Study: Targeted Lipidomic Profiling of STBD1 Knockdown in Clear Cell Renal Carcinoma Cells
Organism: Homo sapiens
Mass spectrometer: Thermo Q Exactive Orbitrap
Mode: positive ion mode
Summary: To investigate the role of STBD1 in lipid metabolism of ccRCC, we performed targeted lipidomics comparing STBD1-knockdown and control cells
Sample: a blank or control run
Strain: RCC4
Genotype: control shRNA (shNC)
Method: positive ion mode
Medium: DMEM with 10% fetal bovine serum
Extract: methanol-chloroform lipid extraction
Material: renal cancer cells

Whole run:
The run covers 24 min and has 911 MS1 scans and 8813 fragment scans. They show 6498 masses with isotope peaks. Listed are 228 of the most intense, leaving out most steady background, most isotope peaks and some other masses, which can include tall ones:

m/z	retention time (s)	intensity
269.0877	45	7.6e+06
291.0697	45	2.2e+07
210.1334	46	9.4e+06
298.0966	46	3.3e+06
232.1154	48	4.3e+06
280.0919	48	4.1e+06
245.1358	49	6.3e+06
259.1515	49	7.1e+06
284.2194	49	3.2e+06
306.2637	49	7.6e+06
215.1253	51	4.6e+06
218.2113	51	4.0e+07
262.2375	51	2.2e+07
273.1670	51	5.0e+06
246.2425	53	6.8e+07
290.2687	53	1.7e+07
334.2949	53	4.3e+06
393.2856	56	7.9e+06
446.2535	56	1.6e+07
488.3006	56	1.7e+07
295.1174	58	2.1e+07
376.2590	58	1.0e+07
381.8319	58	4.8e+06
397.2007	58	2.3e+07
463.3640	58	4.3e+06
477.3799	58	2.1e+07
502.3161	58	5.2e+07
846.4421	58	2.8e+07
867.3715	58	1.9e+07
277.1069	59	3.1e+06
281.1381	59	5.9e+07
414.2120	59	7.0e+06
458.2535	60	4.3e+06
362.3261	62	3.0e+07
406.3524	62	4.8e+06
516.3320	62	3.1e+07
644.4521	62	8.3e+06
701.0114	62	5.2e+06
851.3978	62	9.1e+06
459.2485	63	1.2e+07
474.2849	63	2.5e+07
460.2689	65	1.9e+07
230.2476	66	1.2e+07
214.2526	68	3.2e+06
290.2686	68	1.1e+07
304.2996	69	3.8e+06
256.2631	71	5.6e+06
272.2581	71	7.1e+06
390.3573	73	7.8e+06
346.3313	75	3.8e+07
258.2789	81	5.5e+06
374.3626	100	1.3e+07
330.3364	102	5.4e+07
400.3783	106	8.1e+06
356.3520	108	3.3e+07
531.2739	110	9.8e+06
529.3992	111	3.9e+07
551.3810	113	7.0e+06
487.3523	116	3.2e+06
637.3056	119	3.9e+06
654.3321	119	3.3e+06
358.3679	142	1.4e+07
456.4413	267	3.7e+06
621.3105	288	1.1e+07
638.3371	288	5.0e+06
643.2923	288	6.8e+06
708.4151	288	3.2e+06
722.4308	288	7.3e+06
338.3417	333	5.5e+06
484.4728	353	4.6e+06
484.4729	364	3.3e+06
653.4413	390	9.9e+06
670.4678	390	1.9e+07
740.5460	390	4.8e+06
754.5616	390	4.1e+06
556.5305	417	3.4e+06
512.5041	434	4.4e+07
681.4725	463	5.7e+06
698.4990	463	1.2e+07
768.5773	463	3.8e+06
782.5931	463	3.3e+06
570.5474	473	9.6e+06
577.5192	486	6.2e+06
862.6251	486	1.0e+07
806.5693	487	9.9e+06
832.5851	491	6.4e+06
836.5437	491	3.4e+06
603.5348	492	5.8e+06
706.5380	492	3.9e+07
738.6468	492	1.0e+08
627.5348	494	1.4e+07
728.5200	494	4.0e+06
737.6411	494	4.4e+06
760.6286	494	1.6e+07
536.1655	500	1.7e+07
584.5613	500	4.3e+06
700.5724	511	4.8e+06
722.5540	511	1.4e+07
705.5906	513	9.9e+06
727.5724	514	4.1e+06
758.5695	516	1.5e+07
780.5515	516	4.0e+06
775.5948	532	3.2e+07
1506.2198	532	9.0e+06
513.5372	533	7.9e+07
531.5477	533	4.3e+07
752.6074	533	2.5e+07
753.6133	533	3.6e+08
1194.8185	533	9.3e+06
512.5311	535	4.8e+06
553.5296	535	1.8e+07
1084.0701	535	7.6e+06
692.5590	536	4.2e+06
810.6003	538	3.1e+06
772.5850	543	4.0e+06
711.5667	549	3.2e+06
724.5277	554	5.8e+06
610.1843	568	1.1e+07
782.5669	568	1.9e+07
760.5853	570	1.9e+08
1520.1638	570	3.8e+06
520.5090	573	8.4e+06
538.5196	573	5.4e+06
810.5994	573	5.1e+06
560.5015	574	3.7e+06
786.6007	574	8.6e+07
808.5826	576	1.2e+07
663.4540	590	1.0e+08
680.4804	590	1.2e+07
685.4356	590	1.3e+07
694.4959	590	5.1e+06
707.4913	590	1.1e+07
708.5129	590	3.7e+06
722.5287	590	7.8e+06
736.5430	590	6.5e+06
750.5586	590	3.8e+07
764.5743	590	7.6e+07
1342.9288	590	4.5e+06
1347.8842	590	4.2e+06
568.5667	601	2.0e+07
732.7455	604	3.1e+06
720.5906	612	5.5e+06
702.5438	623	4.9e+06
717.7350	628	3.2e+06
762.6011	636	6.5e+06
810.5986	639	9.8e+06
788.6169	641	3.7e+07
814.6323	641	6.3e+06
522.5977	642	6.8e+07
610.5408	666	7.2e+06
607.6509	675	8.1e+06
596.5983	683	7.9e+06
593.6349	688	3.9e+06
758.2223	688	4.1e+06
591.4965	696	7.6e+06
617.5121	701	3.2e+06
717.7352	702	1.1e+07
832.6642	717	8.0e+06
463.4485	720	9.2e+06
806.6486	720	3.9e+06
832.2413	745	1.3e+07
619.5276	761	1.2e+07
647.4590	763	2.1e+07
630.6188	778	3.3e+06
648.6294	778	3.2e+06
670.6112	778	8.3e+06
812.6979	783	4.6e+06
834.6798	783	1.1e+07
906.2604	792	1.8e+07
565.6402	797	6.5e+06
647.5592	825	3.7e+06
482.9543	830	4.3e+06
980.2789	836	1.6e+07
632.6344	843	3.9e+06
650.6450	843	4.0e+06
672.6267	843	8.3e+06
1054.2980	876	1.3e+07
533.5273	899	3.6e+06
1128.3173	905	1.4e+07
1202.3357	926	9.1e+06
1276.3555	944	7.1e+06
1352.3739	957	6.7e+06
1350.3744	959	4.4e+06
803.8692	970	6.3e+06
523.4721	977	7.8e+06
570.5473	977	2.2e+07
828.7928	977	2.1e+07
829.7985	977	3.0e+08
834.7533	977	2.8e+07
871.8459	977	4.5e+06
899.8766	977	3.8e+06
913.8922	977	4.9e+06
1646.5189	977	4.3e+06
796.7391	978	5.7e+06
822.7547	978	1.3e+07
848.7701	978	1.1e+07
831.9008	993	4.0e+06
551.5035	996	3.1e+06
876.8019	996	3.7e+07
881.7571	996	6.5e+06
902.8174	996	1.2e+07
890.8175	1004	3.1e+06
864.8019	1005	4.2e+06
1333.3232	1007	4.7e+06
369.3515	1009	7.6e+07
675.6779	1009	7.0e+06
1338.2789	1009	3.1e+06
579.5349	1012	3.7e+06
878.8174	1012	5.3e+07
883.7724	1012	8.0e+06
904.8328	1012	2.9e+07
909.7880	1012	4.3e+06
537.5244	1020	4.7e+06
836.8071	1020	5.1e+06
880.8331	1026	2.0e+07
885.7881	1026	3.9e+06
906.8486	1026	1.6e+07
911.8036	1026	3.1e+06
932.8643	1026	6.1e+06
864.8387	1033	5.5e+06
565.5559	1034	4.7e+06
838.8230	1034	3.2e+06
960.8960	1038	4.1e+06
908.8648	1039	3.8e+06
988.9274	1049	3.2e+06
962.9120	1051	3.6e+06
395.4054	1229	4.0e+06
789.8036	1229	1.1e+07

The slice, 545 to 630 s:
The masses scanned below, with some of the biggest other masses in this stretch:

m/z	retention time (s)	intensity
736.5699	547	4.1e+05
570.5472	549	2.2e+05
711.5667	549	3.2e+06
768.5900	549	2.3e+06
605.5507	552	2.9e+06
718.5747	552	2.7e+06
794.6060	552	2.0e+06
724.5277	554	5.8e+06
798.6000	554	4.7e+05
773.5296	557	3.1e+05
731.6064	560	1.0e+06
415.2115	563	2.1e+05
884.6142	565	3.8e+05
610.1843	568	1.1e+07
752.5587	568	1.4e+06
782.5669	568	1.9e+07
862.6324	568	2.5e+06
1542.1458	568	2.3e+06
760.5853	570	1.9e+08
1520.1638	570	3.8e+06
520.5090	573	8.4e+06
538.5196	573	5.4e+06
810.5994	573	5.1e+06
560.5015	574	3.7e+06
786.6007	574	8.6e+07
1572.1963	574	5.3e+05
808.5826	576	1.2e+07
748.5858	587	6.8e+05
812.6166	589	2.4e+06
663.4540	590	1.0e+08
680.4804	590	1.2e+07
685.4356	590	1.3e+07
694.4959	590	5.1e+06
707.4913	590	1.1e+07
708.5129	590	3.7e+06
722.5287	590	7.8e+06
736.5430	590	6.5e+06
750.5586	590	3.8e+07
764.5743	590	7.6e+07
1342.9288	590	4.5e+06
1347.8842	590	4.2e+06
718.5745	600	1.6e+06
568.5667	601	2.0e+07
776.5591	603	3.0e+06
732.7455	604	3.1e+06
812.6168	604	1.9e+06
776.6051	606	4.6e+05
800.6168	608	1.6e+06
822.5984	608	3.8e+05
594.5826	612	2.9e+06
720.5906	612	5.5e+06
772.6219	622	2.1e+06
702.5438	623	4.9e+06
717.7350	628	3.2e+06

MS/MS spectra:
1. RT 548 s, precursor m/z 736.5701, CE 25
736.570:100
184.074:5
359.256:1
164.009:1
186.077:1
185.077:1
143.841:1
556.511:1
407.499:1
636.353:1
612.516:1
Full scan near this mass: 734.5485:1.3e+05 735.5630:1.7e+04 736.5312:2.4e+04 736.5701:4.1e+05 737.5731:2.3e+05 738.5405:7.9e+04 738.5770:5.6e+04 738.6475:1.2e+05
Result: Losses from the precursor: C6H12O6 to 556.511. Ranked ion formulas (unconfirmed): C41H79NNaO8+ 0.40.

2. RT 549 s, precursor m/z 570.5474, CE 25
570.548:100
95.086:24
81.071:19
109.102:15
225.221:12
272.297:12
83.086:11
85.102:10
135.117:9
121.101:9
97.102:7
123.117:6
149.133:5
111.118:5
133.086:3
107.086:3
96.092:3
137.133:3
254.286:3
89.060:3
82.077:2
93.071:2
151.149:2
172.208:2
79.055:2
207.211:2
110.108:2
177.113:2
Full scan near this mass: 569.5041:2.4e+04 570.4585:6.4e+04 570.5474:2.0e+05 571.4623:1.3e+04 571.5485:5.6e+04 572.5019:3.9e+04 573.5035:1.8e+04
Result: By mass alone: 151.149 C11H19+, 149.133 C11H17+, 137.133 C10H17+, 135.117 C10H15+, 133.086 C6H13O3+, 123.117 C9H15+, 121.101 C9H13+, 111.118 C8H15+, 109.102 C8H13+, 107.086 C8H11+, 97.102 C7H13+, 95.086 C7H11+, 93.071 C7H9+, 89.060 C4H9O2+, 85.102 C6H13+, 83.086 C6H11+, 81.071 C6H9+, 79.055 C6H7+.

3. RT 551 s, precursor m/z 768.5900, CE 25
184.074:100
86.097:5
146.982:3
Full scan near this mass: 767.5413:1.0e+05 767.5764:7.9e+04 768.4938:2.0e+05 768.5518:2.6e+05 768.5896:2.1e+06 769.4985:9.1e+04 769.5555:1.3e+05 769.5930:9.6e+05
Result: Ion formula C44H83NO7P+; adduct and structure open. Likely class: Glycerophospholipids.
Fragment ions:
- 86.097 = C5H12N+
- 184.074 = C5H15NO4P+

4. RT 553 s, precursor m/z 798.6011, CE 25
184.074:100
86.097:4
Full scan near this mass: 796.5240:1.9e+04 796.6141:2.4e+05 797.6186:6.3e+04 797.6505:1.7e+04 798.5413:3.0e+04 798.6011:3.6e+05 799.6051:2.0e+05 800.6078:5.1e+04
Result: Tentative composition C45H85NO8P+.
Fragment ions:
- 184.074 = C5H15NO4P+

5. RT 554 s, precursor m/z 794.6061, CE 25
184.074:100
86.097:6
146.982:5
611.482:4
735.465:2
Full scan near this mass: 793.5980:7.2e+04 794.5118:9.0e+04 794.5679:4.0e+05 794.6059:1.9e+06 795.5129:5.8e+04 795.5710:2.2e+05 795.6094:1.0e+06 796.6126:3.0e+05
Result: Likely formula C46H84NO7P ([M+H]+, ion C46H85NO7P+). Likely class: Glycerophospholipids.
Fragment ions:
- 86.097 = C5H12N+
- 184.074 = C5H15NO4P+

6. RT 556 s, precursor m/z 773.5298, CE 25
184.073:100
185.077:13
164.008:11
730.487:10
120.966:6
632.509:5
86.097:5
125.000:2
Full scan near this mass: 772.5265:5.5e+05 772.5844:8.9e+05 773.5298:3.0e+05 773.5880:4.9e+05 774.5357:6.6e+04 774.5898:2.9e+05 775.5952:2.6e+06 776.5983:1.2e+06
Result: Tentative composition C43H76NNaO7P+. Likely class: Glycerophospholipids. The selected precursor is its M+1 isotope peak. The spectrum may be mixed.

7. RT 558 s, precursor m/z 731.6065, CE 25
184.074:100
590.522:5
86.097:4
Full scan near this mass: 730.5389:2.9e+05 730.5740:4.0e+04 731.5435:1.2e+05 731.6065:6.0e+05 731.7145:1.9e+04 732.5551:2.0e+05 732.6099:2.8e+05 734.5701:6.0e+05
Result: Ion formula C41H84N2O6P+; adduct and structure open. Likely class: Sphingolipids.
Fragment ions:
- 86.097 = C5H12N+
- 184.074 = C5H15NO4P+

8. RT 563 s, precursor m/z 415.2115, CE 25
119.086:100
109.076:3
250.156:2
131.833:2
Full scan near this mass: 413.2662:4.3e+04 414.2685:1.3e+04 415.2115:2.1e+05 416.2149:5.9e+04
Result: Ion formula C24H31O6+; adduct and structure open.
Fragment ions:
- 119.086 = C9H11+

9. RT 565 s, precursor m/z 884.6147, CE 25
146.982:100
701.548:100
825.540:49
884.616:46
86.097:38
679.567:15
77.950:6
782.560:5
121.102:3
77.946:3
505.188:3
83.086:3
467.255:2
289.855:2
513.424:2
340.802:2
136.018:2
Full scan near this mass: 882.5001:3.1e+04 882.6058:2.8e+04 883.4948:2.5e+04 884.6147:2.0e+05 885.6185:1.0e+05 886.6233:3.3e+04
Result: Likely formula C50H88NO8P ([M+Na]+, ion C50H88NNaO8P+). Likely class: Glycerophospholipids.
Fragment ions:
- 86.097 = C5H12N+
- 146.982 = C2H5NaO4P+
- 884.616 = C50H88NNaO8P+ (precursor)

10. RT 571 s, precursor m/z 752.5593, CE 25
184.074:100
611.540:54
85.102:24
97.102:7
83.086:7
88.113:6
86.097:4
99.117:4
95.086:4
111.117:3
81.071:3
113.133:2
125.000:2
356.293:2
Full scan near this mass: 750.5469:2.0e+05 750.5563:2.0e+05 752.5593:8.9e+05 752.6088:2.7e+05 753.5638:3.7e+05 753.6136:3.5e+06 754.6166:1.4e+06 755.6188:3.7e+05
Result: Ion formula C43H79NO7P+; adduct and structure open. Likely class: Glycerophospholipids.
Fragment ions:
- 83.086 = C6H11+
- 85.102 = C6H13+
- 86.097 = C5H12N+
- 88.113 = C5H14N+
- 97.102 = C7H13+
- 184.074 = C5H15NO4P+

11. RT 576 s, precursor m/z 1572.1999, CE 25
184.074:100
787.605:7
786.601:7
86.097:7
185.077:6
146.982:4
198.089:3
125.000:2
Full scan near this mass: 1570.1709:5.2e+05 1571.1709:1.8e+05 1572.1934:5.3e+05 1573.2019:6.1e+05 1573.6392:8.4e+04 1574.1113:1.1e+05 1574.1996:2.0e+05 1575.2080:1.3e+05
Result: A weak lead: PC 36:2, C44H84NO8P, [2M+H]+. Another ion of the same compound would help confirm this.
Fragment ions:
- 86.097 = C5H12N+
- 184.074 = C5H15NO4P+

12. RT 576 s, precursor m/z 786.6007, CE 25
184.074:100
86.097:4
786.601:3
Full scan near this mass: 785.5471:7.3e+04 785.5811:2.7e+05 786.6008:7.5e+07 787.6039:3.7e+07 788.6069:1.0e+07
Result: Elutes with scan 11, and the two masses fit one molecule, C44H84NO8P, as [2M+H]+ there and [M+H]+ here. That would make the ion C44H85NO8P+.
Fragment ions:
- 86.097 = C5H12N+
- 184.074 = C5H15NO4P+
- 786.601 = C44H85NO8P+ (precursor)

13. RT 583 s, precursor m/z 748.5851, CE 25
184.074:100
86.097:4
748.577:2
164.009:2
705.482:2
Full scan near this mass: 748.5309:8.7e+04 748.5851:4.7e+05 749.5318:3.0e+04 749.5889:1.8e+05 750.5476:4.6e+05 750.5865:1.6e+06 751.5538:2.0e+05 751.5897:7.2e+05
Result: [M+H]+ of PC 33:0, C41H82NO8P (rule-based lipid annotation).
Fragment ions:
- 184.074 = C5H15NO4P+

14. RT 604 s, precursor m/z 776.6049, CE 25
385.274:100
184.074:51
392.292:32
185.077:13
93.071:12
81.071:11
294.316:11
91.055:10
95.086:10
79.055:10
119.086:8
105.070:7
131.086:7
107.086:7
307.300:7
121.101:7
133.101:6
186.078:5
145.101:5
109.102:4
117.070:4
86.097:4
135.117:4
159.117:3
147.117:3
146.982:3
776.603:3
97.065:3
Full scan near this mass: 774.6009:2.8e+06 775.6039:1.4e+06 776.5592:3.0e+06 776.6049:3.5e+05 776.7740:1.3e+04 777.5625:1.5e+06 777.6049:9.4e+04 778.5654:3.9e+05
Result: By mass alone: 133.101 C10H13+, 131.086 C10H11+, 121.101 C9H13+, 119.086 C9H11+, 107.086 C8H11+, 105.070 C8H9+, 95.086 C7H11+, 93.071 C7H9+, 91.055 C7H7+, 81.071 C6H9+, 79.055 C6H7+. The spectrum may be mixed.

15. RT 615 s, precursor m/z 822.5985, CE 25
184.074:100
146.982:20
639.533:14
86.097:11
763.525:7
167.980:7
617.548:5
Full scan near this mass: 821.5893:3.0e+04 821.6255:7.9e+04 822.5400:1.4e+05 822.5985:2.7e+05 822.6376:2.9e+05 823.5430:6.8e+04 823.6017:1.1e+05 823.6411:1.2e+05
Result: Ion formula C45H86NNaO8P+; adduct and structure open. Likely class: Glycerophospholipids. Another ion of the same compound would help confirm this.
Fragment ions:
- 86.097 = C5H12N+
- 146.982 = C2H5NaO4P+

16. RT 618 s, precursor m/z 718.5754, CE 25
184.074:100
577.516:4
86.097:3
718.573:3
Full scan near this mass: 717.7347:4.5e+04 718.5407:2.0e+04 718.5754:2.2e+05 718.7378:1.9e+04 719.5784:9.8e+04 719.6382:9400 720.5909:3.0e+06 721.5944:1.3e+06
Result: [M+H]+ of PC O-32:1, C40H80NO7P (rule-based lipid annotation). Sum composition; the individual chains are not resolved.
Fragment ions:
- 184.074 = C5H15NO4P+
- 718.573 = C40H81NO7P+ (precursor)

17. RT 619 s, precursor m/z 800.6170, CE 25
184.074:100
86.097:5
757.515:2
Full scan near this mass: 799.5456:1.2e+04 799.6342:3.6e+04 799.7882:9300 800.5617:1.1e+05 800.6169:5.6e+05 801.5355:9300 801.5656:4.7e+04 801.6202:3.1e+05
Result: Ion formula C45H87NO8P+; adduct and structure open. Likely class: Glycerophospholipids.
Fragment ions:
- 86.097 = C5H12N+
- 184.074 = C5H15NO4P+

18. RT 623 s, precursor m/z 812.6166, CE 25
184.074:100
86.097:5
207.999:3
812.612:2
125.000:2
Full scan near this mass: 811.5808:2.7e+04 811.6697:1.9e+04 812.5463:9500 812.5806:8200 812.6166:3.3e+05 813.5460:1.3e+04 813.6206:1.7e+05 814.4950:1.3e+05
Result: Lipid: PC 38:3 (C46H86NO8P, [M+H]+).
Fragment ions:
- 86.097 = C5H12N+
- 184.074 = C5H15NO4P+
- 812.612 = C46H87NO8P+ (precursor)

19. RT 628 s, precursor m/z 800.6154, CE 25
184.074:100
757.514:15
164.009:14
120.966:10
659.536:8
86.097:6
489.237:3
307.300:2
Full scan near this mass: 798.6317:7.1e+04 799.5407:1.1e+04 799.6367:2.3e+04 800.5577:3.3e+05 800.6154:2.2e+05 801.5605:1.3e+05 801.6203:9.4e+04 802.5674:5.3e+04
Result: Likely formula C45H86NO8P ([M+H]+, ion C45H87NO8P+). Likely class: Glycerophospholipids.
Fragment ions:
- 86.097 = C5H12N+
- 184.074 = C5H15NO4P+

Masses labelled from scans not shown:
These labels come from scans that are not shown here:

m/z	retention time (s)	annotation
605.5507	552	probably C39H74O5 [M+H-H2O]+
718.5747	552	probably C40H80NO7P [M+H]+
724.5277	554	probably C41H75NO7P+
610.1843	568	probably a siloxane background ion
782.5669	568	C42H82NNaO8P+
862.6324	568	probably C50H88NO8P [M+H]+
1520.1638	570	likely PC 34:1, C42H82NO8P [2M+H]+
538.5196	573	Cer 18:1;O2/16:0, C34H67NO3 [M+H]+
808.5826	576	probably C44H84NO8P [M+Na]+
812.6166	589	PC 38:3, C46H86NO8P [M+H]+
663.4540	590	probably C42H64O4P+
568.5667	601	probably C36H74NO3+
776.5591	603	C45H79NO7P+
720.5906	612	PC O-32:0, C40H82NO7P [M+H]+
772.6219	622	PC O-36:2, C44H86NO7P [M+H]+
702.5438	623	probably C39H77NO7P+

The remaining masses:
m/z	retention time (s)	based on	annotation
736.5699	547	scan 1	no label
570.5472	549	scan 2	no label
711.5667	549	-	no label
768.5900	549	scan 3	C44H83NO7P+
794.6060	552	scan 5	probably C46H84NO7P [M+H]+
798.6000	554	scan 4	tentatively C45H85NO8P+
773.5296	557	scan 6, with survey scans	probably an isotope peak of 772.5263
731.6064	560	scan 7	C41H84N2O6P+
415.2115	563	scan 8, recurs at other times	C24H31O6+ (perhaps background, or a peak's tail)
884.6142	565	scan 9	probably C50H88NO8P [M+Na]+
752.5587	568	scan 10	C43H79NO7P+
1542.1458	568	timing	probably [2M+Na]+ of the molecule that gives 1520.1638 (likely PC 34:1)
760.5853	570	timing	probably [M+H]+ of the molecule that gives 1520.1638 (likely PC 34:1)
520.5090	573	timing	probably [M+H-H2O]+ of the molecule that gives 538.5196 (Cer 18:1;O2/16:0)
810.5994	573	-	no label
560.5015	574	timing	probably [M+Na]+ of the molecule that gives 538.5196 (Cer 18:1;O2/16:0)
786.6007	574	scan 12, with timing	probably [M+H]+ of the molecule that gives 1572.1963 (tentatively PC 36:2)
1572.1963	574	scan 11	tentatively PC 36:2, C44H84NO8P [2M+H]+
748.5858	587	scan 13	PC 33:0, C41H82NO8P [M+H]+
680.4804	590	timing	probably [M+NH4]+ of the molecule that gives 663.4540 (C42H63O4P)
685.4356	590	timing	probably [M+Na]+ of the molecule that gives 663.4540 (C42H63O4P)
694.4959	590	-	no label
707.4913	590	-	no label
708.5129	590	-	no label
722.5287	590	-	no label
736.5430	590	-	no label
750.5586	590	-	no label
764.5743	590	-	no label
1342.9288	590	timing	probably [2M+NH4]+ of the molecule that gives 663.4540 (C42H63O4P)
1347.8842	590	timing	probably [2M+Na]+ of the molecule that gives 663.4540 (C42H63O4P)
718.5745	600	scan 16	PC O-32:1, C40H80NO7P [M+H]+
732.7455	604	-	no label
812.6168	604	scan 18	PC 38:3, C46H86NO8P [M+H]+
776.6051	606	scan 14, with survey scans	probably an isotope peak of 774.6010
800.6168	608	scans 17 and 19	probably C45H86NO8P [M+H]+
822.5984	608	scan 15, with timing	probably [M+Na]+ of the molecule that gives 800.6168 (C45H86NO8P)
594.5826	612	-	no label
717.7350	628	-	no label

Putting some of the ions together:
- At 570 s, 3 masses probably come from one molecule, likely PC 34:1 (C42H82NO8P): 1520.1638 [2M+H]+, 760.5853 [M+H]+ and 1542.1458 [2M+Na]+.
- At 573 s, 3 masses probably come from one molecule, Cer 18:1;O2/16:0 (C34H67NO3): 538.5196 [M+H]+, 560.5015 [M+Na]+ and 520.5090 [M+H-H2O]+.
- At 574 s, 2 masses probably come from one molecule, tentatively PC 36:2 (C44H84NO8P): 1572.1963 [2M+H]+ and 786.6007 [M+H]+.
- At 590 s, 5 masses probably come from one molecule, C42H63O4P: 663.4540 [M+H]+, 685.4356 [M+Na]+, 680.4804 [M+NH4]+, 1347.8842 [2M+Na]+ and 1342.9288 [2M+NH4]+.
- At 608 s, 2 masses probably come from one molecule, C45H86NO8P: 800.6168 [M+H]+ and 822.5984 [M+Na]+.